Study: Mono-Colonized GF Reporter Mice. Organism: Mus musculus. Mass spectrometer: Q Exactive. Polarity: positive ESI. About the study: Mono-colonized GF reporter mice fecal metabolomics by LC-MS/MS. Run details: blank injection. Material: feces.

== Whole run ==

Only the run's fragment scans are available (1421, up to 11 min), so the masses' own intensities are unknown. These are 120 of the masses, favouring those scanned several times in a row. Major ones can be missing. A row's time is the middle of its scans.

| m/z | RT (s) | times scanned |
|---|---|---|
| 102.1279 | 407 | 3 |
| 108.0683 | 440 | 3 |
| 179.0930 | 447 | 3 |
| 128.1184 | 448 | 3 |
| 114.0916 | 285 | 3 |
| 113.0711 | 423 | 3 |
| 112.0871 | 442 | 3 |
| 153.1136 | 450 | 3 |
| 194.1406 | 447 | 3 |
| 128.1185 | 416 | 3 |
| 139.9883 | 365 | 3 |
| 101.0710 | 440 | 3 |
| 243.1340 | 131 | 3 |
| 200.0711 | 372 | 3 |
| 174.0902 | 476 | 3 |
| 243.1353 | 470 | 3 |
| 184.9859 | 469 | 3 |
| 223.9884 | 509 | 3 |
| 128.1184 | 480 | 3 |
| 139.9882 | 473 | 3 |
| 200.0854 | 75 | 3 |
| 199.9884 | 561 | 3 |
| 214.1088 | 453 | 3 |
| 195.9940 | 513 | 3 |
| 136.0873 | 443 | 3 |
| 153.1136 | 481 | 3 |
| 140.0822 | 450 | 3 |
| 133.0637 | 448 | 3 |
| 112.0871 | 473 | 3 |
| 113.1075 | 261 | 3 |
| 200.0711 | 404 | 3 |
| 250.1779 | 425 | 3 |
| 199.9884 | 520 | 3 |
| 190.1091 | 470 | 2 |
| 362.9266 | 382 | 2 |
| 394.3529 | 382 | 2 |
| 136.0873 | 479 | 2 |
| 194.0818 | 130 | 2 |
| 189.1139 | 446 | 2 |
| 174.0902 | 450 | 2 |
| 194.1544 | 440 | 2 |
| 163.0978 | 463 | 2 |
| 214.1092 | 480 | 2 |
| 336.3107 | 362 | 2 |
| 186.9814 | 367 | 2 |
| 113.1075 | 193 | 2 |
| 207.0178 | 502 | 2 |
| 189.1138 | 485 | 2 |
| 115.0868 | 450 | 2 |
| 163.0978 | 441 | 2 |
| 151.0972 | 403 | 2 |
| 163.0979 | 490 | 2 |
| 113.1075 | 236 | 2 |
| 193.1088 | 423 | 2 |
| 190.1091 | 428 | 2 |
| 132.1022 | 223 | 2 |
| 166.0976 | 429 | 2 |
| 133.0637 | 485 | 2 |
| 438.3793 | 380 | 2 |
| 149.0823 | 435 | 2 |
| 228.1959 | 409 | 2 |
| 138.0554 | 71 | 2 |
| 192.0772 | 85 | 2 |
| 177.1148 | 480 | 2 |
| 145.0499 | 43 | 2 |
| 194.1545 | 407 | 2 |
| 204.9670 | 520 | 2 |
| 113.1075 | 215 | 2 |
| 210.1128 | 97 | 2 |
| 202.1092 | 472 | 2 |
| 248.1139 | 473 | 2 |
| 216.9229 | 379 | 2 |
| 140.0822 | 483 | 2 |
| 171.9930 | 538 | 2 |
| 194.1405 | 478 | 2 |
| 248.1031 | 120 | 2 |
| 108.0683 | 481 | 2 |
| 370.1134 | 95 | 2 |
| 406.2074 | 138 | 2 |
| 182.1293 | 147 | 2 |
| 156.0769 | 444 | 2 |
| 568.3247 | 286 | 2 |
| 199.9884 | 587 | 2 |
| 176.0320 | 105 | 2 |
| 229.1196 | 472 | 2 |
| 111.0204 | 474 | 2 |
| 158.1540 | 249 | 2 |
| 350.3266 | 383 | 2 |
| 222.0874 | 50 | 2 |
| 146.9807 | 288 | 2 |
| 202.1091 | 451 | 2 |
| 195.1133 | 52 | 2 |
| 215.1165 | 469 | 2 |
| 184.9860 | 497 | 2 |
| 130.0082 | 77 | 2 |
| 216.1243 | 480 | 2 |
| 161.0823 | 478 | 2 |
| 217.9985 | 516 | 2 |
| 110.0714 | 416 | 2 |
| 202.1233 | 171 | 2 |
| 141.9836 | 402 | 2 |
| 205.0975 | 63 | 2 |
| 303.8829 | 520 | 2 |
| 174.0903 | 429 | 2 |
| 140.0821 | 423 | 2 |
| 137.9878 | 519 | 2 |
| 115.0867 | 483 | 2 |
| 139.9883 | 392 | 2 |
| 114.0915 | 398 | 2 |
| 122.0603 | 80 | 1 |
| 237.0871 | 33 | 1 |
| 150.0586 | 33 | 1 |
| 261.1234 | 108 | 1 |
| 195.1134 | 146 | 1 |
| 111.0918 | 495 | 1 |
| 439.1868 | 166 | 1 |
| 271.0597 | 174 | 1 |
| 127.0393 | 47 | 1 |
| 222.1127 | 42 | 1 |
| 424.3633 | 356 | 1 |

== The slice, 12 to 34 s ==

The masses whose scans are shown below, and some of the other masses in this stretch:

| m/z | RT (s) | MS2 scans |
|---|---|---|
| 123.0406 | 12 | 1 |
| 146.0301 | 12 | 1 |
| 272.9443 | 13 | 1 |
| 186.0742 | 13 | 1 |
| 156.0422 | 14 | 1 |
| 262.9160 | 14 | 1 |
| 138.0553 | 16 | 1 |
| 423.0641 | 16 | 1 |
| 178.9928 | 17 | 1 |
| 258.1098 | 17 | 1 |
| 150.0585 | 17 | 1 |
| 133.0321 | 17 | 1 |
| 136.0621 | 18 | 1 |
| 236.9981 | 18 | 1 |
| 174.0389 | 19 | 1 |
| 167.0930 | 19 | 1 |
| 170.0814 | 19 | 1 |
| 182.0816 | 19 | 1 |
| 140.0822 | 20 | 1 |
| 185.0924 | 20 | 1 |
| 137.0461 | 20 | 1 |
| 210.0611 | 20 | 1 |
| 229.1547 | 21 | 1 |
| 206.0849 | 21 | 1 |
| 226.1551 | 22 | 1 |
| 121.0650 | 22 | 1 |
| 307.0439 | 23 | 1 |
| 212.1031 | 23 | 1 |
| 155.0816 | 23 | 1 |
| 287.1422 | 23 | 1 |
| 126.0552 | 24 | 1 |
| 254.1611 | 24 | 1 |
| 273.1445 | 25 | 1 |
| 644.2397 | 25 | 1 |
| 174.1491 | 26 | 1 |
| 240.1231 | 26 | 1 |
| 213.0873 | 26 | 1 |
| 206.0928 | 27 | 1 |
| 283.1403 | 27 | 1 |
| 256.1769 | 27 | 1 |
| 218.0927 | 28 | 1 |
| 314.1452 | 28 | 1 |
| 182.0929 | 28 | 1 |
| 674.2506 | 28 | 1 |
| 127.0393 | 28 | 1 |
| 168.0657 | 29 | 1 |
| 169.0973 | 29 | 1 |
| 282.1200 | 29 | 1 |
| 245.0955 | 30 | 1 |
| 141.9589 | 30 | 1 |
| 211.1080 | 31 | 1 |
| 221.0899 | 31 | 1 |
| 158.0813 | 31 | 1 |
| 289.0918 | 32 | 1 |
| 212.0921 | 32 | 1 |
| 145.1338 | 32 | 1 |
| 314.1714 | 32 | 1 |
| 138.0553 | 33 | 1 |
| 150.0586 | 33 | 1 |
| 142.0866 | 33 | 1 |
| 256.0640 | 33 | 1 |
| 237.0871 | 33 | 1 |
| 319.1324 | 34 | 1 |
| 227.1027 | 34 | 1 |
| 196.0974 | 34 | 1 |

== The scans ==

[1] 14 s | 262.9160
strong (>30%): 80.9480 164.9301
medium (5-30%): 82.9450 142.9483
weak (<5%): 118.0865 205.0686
Likely inorganic or metal-containing ion. (p = 0.80)

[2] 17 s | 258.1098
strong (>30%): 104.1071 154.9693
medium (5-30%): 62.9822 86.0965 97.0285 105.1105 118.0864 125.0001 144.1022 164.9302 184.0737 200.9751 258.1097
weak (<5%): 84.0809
Ion formula C8H21NO6P+; adduct and structure open. (p = 1.00). Class: Glycerophospholipids.
Assigned peaks: 258.1097 C8H21NO6P+ (precursor); 184.0737 C5H15NO4P+ loss of C3H6O2; 144.1022 C7H14NO2+; 125.0001 C2H6O4P+ loss of C6H15NO2; 118.0864 C5H12NO2+ loss of C3H9O4P; 104.1071 C5H14NO+ loss of C3H7O5P; 97.0285 C5H5O2+; 86.0965 C5H12N+ loss of C3H9O6P; 84.0809 C5H10N+

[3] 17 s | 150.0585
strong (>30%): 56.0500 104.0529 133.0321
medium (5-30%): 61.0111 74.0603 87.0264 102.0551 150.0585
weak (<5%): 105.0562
Level 2: Methionine | C5H11NO2S | [M+H]+ | CSCCC(N)C(=O)O.
Assigned peaks: 150.0585 C5H12NO2S+ (precursor); 133.0321 C5H9O2S+ loss of NH3; 104.0529 C4H10NS+ loss of CH2O2; 102.0551 C4H8NO2+ loss of CH4S; 87.0264 C4H7S+ loss of CH5NO2; 74.0603 C3H8NO+ loss of C2H4OS; 61.0111 C2H5S+ loss of C3H7NO2; 56.0500 C3H6N+ loss of C2H6O2S

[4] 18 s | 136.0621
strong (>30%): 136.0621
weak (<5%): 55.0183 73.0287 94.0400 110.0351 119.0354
Ion formula C5H6N5+; adduct and structure open. (p = 1.00). Class: Imidazopyrimidines.
Assigned peaks: 136.0621 C5H6N5+ (precursor); 119.0354 C5H3N4+ loss of NH3; 94.0400 C4H4N3+ loss of CH2N2

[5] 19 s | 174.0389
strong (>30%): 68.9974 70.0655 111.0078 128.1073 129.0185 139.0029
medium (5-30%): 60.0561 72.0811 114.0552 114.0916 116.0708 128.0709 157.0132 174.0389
Tentative composition C5H5N5NaO+. Another ion of the same compound would help confirm this. Much of the strong signal is not assigned to this ion.

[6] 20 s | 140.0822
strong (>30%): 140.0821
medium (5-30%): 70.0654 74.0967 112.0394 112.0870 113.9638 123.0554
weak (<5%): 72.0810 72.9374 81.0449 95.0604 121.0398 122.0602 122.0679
C6H10N3O+; most likely C6H9N3O as [M+H]+. No structure assigned. (p = 0.78).
Assigned peaks: 140.0821 C6H10N3O+ (precursor); 123.0554 C6H7N2O+ loss of NH3; 112.0870 C5H10N3+ loss of CO; 95.0604 C5H7N2+ loss of CH3NO; 81.0449 C4H5N2+ loss of C2H5NO; 72.0810 C4H10N+ loss of C2N2O; 70.0654 C4H8N+ loss of C2H2N2O

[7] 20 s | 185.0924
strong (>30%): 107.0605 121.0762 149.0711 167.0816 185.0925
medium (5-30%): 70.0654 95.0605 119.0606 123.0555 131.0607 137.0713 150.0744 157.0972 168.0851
C8H13N2O3+; most likely C8H12N2O3 as [M+H]+. No structure assigned. (p = 0.93).
Assigned peaks: 185.0925 C8H13N2O3+ (precursor); 167.0816 C8H11N2O2+ loss of H2O; 157.0972 C7H13N2O2+ loss of CO; 149.0711 C8H9N2O+ loss of 2 H2O; 137.0713 C7H9N2O+ loss of CH4O2; 131.0607 C8H7N2+ loss of 3 H2O; 123.0555 C6H7N2O+ loss of C2H6O2; 121.0762 C7H9N2+ loss of CH2O2 + H2O; 119.0606 C7H7N2+; 107.0605 C6H7N2+ loss of C2H6O3; 95.0605 C5H7N2+ loss of C3H6O3; 70.0654 C4H8N+ loss of C4H5NO3
Possible structures for C8H12N2O3 [M+H]+ (probability): 18% 4-pyrazin-2-ylbutane-1,2,3-triol, OCC(O)C(O)Cc1cnccn1; 18% 3-[3-(hydroxymethyl)pyrazin-2-yl]propane-1,2-diol, OCc1nccnc1CC(O)CO; 64% other

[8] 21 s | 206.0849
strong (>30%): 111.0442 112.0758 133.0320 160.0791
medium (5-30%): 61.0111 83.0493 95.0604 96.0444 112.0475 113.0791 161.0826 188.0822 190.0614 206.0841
C8H16NO3S+; most likely C8H15NO3S as [M+H]+. No structure assigned. (p = 0.98). Class: Carboxylic acids and derivatives.
Assigned peaks: 206.0841 C8H16NO3S+ (precursor); 160.0791 C7H14NOS+ loss of CH2O2; 133.0320 C5H9O2S+ loss of C3H7NO; 112.0758 C6H10NO+ loss of C2H6O2S; 111.0442 C6H7O2+; 96.0444 C5H6NO+; 83.0493 C5H7O+ loss of C3H9NO2S; 61.0111 C2H5S+ loss of C6H11NO3

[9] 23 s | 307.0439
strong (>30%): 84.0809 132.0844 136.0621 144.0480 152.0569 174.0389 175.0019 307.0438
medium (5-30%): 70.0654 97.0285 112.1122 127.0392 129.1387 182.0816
Tentative composition C10H12KN4O5+. Another ion of the same compound would help confirm this. (p = 0.52).
Assigned peaks: 307.0438 C10H12KN4O5+ (precursor); 182.0816 C9H12NO3+ loss of CKN3O2; 175.0019 C5H4KN4O+ loss of C5H8O4; 174.0389 C4H6N4O4+•; 127.0392 C6H7O3+ loss of C4H5KN4O2; 97.0285 C5H5O2+; 84.0809 C5H10N+; 70.0654 C4H8N+

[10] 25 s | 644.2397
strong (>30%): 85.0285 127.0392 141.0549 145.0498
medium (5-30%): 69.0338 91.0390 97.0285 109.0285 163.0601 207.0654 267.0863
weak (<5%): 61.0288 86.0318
Ion formula C25H42NO18+; adduct and structure open. (p = 1.00).
Assigned peaks: 267.0863 C13H15O6+; 207.0654 C11H11O4+; 163.0601 C6H11O5+; 145.0498 C6H9O4+; 141.0549 C7H9O3+; 127.0392 C6H7O3+; 109.0285 C6H5O2+; 97.0285 C5H5O2+; 91.0390 C3H7O3+; 85.0285 C4H5O2+; 69.0338 C4H5O+; 61.0288 C2H5O2+

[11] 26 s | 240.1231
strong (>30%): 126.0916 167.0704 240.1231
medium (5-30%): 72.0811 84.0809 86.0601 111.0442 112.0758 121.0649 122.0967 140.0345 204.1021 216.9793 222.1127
Ion formula C12H18NO4+; adduct and structure open. (p = 0.99).
Assigned peaks: 240.1231 C12H18NO4+ (precursor); 222.1127 C12H16NO3+ loss of H2O; 204.1021 C12H14NO2+ loss of 2 H2O; 167.0704 C9H11O3+ loss of C3H7NO; 140.0345 C6H6NO3+ loss of C6H12O; 126.0916 C7H12NO+ loss of C5H6O3; 122.0967 C8H12N+ loss of C4H6O4; 121.0649 C8H9O+ loss of C4H9NO3; 112.0758 C6H10NO+ loss of C6H8O3; 111.0442 C6H7O2+ loss of C6H11NO2; 86.0601 C4H8NO+ loss of C8H10O3; 84.0809 C5H10N+ loss of C7H8O4; 72.0811 C4H10N+ loss of C8H8O4

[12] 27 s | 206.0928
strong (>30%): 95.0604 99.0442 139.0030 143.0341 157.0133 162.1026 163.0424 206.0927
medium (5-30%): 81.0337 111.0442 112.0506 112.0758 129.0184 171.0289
Neutral losses: CO2 to 162.1026. By mass alone: 162.1026 C9H12N3+, 112.0758 C6H10NO+, 112.0506 C4H6N3O+, 111.0442 C6H7O2+, 99.0442 C5H7O2+, 95.0604 C5H7N2+, 81.0337 C5H5O+.

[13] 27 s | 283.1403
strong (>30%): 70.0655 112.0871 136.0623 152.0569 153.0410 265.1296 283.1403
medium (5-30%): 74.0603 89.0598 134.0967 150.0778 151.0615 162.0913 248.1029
Tentative composition C12H19N4O4+. (p = 0.81).
Assigned peaks: 283.1403 C12H19N4O4+ (precursor); 265.1296 C12H17N4O3+ loss of H2O; 248.1029 C12H14N3O3+ loss of H2O + NH3; 162.0913 C10H12NO+ loss of C2H7N3O3; 153.0410 C5H5N4O2+ loss of C7H14O2; 151.0615 C6H7N4O+ loss of C6H12O3; 134.0967 C9H12N+ loss of C3H7N3O4; 112.0871 C5H10N3+ loss of C7H9NO4; 89.0598 C4H9O2+ loss of C8H10N4O2; 74.0603 C3H8NO+; 70.0655 C4H8N+

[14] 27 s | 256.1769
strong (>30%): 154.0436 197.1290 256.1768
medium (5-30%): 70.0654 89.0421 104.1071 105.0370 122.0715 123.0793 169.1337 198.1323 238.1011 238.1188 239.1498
Tentative composition C11H22N5O2+. This scan alone may not settle the call. (p = 0.79).
Assigned peaks: 256.1768 C11H22N5O2+ (precursor); 239.1498 C11H19N4O2+ loss of NH3; 197.1290 C10H17N2O2+ loss of CH5N3; 169.1337 C9H17N2O+ loss of C2H5N3O; 123.0793 C6H9N3+•; 122.0715 C6H8N3+ loss of C5H14N2O2; 104.1071 C5H14NO+ loss of C6H8N4O; 70.0654 C4H8N+ loss of C7H14N4O2

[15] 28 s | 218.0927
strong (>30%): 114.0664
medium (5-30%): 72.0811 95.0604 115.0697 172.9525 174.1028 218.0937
Tentative composition C11H12N3O2+. This spectrum alone may not be enough to confirm it. (p = 0.82).
Assigned peaks: 218.0937 C11H12N3O2+ (precursor); 174.1028 C10H12N3+ loss of CO2; 114.0664 C4H8N3O+ loss of C7H4O; 95.0604 C5H7N2+ loss of C6H5NO2

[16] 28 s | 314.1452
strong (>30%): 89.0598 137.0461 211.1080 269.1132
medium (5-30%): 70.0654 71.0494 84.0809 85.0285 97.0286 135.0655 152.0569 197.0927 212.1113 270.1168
Ion formula C11H24NO9+; adduct and structure open. This scan alone may not settle the call.

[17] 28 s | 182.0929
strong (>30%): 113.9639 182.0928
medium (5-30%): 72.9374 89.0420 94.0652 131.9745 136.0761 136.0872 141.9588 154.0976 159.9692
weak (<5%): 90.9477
Tentative composition C8H12N3O2+. This spectrum alone may not be enough to confirm it. Much of the strong signal is not assigned to this ion.

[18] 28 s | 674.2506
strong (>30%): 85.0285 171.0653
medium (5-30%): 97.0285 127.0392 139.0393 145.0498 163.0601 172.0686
Ion formula C26H44NO19+; adduct and structure open. (p = 1.00).
Assigned peaks: 171.0653 C8H11O4+; 163.0601 C6H11O5+; 145.0498 C6H9O4+; 139.0393 C7H7O3+; 127.0392 C6H7O3+; 97.0285 C5H5O2+; 85.0285 C4H5O2+

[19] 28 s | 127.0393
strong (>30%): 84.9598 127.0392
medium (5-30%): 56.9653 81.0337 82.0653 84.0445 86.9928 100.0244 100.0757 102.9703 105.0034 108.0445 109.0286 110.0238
Ion formula C6H7O3+; adduct and structure open.

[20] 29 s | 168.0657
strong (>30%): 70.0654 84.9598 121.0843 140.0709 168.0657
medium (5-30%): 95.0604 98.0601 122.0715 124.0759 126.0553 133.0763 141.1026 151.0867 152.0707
Ion formula C8H10NO3+; adduct and structure open. This scan alone may not settle the call. (p = 0.96).
Assigned peaks: 168.0657 C8H10NO3+ (precursor); 140.0709 C7H10NO2+ loss of CO; 126.0553 C6H8NO2+ loss of C2H2O; 124.0759 C7H10NO+ loss of CO2; 98.0601 C5H8NO+ loss of C3H2O2; 70.0654 C4H8N+ loss of C4H2O3

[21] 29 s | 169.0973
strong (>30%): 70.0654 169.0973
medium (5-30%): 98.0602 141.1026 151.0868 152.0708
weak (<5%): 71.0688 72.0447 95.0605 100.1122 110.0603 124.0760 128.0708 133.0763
Tentatively Cyclo(-Ala-Pro), CC1N=C(O)C2CCCN2C1=O (C8H12N2O2, [M+H]+). (p = 0.68). Class: Carboxylic acids and derivatives.
Assigned peaks: 169.0973 C8H13N2O2+ (precursor); 152.0708 C8H10NO2+ loss of NH3; 151.0868 C8H11N2O+ loss of H2O; 141.1026 C7H13N2O+ loss of CO; 133.0763 C8H9N2+ loss of 2 H2O; 128.0708 C6H10NO2+ loss of C2H3N; 124.0760 C7H10NO+ loss of CH3NO; 110.0603 C6H8NO+ loss of C2H5NO; 98.0602 C5H8NO+ loss of C3H5NO; 95.0605 C5H7N2+ loss of C3H6O2; 72.0447 C3H6NO+ loss of C5H7NO; 70.0654 C4H8N+ loss of C4H5NO2
Possible structures for C8H12N2O2 [M+H]+ (probability): 68% Cyclo(-Ala-Pro), CC1N=C(O)C2CCCN2C1=O; 32% other

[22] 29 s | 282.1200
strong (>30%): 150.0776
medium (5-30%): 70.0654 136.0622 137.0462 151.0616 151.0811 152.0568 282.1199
Ion formula C11H16N5O4+; adduct and structure open. (p = 1.00). Class: Purine nucleosides.
Assigned peaks: 282.1199 C11H16N5O4+ (precursor); 152.0568 C5H6N5O+ loss of C6H10O3; 151.0616 C6H7N4O+ loss of C5H9NO3; 150.0776 C6H8N5+ loss of C5H8O4; 137.0462 C5H5N4O+ loss of C6H11NO3; 136.0622 C5H6N5+ loss of C6H10O4; 70.0654 C4H8N+

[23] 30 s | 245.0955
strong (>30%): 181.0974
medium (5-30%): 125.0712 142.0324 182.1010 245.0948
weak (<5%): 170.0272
Ion formula C10H17N2O3S+; adduct and structure open. (p = 0.93). Class: Carboxylic acids and derivatives.
Assigned peaks: 245.0948 C10H17N2O3S+ (precursor); 181.0974 C9H13N2O2+ loss of CH4OS; 170.0272 C7H8NO2S+ loss of C3H9NO; 142.0324 C6H8NOS+ loss of C4H9NO2; 125.0712 C6H9N2O+ loss of C4H8O2S
Possible structures for C10H16N2O3S [M+H]+ (probability): 10% Cyclo(L-Pro-OMet), C[S+]([O-])CCC1NC(=O)C2CCCN2C1=O; 90% other

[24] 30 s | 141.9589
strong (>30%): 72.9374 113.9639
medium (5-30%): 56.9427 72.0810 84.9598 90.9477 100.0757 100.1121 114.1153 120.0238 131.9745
Likely inorganic or metal-containing ion. (p = 0.80)

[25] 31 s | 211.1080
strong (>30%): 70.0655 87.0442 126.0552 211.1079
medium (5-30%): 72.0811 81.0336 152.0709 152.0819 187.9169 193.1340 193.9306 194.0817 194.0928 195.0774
Ion formula C10H15N2O3+; adduct and structure open. (p = 0.98).
Assigned peaks: 211.1079 C10H15N2O3+ (precursor); 195.0774 C9H11N2O3+ loss of CH4; 194.0817 C10H12NO3+ loss of NH3; 152.0709 C8H10NO2+ loss of C2H5NO; 126.0552 C6H8NO2+ loss of C4H7NO; 87.0442 C4H7O2+ loss of C6H8N2O; 81.0336 C5H5O+ loss of C5H10N2O2; 72.0811 C4H10N+ loss of C6H5NO3; 70.0655 C4H8N+ loss of C6H7NO3

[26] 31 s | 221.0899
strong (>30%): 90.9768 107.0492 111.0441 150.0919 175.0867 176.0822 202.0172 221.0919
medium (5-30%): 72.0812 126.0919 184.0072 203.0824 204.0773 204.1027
C11H13N2O3+; most likely C11H12N2O3 as [M+H]+. No structure assigned.

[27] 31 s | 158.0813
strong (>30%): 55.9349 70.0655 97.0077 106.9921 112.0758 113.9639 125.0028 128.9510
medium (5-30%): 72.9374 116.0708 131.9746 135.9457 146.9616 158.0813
[M+H]+ of C7H11NO3, probably N-acetylproline, CC(=O)N1CCCC1C(=O)O. Much of the strong signal is not assigned to this ion.

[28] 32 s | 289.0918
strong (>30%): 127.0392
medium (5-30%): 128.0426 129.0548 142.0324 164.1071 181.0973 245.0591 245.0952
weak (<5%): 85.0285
Tentative composition C12H17O8+. Another ion of the same compound would help confirm this. (p = 0.83).
Assigned peaks: 129.0548 C6H9O3+ loss of C6H8O5; 127.0392 C6H7O3+ loss of C6H10O5; 85.0285 C4H5O2+

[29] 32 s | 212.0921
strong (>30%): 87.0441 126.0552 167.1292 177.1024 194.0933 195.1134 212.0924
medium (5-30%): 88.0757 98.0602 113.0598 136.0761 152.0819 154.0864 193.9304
C10H14NO4+; most likely C10H13NO4 as [M+H]+. No structure assigned. (p = 0.75).
Assigned peaks: 212.0924 C10H14NO4+ (precursor); 154.0864 C8H12NO2+ loss of C2H2O2; 136.0761 C8H10NO+ loss of C2H4O3; 126.0552 C6H8NO2+ loss of C4H6O2; 113.0598 C6H9O2+ loss of C4H5NO2; 98.0602 C5H8NO+ loss of C5H6O3; 88.0757 C4H10NO+ loss of C6H4O3; 87.0441 C4H7O2+ loss of C6H7NO2

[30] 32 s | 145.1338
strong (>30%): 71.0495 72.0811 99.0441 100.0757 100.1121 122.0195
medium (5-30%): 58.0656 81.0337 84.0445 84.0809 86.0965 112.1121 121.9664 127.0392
Tentative composition C7H17N2O+. (p = 0.82).
Assigned peaks: 100.1121 C6H14N+ loss of CH3NO; 100.0757 C5H10NO+ loss of C2H7N; 86.0965 C5H12N+ loss of C2H5NO; 84.0809 C5H10N+ loss of C2H7NO; 72.0811 C4H10N+ loss of C3H7NO; 71.0495 C4H7O+ loss of C3H10N2; 58.0656 C3H8N+ loss of C4H9NO

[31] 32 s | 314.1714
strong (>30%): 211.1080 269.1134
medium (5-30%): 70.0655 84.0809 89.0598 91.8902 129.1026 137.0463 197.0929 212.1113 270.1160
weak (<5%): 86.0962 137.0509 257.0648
Tentative composition C14H24N3O5+. (p = 0.66).
Assigned peaks: 269.1134 C12H17N2O5+ loss of C2H7N; 211.1080 C10H15N2O3+ loss of C4H9NO2; 197.0929 C9H13N2O3+ loss of C5H11NO2; 137.0463 C7H7NO2+•; 129.1026 C6H13N2O+ loss of C8H11NO4; 89.0598 C4H9O2+; 86.0962 C5H12N+; 84.0809 C5H10N+; 70.0655 C4H8N+

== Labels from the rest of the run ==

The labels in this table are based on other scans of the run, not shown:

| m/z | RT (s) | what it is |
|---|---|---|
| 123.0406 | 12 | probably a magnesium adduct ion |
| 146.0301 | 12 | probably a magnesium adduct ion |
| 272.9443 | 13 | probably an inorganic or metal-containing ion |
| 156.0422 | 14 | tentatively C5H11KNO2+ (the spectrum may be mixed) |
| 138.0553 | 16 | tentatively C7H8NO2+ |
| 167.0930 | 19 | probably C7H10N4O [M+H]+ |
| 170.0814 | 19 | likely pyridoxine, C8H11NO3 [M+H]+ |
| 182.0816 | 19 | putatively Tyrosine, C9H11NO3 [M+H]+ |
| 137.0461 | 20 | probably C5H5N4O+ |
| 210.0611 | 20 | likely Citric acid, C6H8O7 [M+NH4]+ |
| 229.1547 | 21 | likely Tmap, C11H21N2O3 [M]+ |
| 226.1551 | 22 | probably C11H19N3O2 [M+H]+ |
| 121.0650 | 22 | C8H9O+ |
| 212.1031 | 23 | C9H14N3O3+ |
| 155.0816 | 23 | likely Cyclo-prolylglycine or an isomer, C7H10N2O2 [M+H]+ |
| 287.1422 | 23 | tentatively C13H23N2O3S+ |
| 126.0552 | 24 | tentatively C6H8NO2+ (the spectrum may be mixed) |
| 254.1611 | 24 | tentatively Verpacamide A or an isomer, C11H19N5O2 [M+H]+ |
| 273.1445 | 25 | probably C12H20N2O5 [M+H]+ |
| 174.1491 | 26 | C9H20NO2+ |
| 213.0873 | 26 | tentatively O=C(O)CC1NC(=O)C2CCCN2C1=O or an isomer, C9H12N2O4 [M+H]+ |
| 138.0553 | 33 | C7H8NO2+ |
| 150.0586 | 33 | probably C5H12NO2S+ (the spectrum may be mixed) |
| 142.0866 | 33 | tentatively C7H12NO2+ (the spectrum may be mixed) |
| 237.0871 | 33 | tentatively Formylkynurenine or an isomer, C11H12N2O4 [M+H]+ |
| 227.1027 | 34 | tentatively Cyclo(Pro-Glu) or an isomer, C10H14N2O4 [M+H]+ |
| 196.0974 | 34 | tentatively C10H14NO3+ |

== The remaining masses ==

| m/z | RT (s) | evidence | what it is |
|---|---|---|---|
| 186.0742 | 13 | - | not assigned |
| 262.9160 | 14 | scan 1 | probably an inorganic or metal-containing ion |
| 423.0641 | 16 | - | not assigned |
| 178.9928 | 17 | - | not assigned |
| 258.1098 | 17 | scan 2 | C8H21NO6P+ |
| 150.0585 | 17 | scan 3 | putatively Methionine, C5H11NO2S [M+H]+ |
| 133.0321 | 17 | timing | probably [M+H-NH3]+ of the molecule that gives 150.0585 (putatively Methionine) |
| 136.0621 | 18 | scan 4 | C5H6N5+ |
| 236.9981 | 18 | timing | probably [M+2Na-H]+ of the molecule that gives 210.0611 (likely Citric acid) |
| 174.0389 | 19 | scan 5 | tentatively C5H5N5NaO+ (the spectrum may be mixed) |
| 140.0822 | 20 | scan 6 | probably C6H9N3O [M+H]+ |
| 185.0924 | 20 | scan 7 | probably C8H12N2O3 [M+H]+ |
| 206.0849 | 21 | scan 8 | probably C8H15NO3S [M+H]+ |
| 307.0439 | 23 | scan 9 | tentatively C10H12KN4O5+ |
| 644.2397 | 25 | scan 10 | C25H42NO18+ |
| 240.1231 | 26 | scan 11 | C12H18NO4+ |
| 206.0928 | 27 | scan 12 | not assigned |
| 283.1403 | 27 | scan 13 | tentatively C12H19N4O4+ |
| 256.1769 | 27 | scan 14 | tentatively C11H22N5O2+ |
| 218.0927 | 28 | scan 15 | tentatively C11H12N3O2+ |
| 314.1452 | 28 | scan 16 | probably C11H24NO9+ |
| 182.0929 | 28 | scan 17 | tentatively C8H12N3O2+ (the spectrum may be mixed) |
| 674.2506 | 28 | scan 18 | C26H44NO19+ |
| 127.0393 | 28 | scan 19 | probably C6H7O3+ |
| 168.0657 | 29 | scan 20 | probably C8H10NO3+ |
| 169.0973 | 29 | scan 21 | tentatively Cyclo(-Ala-Pro), C8H12N2O2 [M+H]+ |
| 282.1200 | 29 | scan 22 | C11H16N5O4+ |
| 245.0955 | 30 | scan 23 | C10H17N2O3S+ |
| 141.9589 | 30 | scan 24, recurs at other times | probably an inorganic or metal-containing ion (perhaps background, or a peak's tail) |
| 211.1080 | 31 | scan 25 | C10H15N2O3+ |
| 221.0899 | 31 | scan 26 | probably C11H12N2O3 [M+H]+ |
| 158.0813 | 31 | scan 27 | likely N-acetylproline, C7H11NO3 [M+H]+ (the spectrum may be mixed) |
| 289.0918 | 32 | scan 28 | tentatively C12H17O8+ |
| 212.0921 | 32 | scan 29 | probably C10H13NO4 [M+H]+ |
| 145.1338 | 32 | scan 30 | tentatively C7H17N2O+ |
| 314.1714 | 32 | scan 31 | tentatively C14H24N3O5+ |
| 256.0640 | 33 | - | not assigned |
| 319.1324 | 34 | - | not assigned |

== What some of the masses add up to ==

- At 17 s, 2 masses probably come from one molecule, putatively Methionine (C5H11NO2S): 150.0585 [M+H]+ and 133.0321 [M+H-NH3]+.
- At 20 s, 2 masses probably come from one molecule, likely Citric acid (C6H8O7): 210.0611 [M+NH4]+ and 236.9981 [M+2Na-H]+.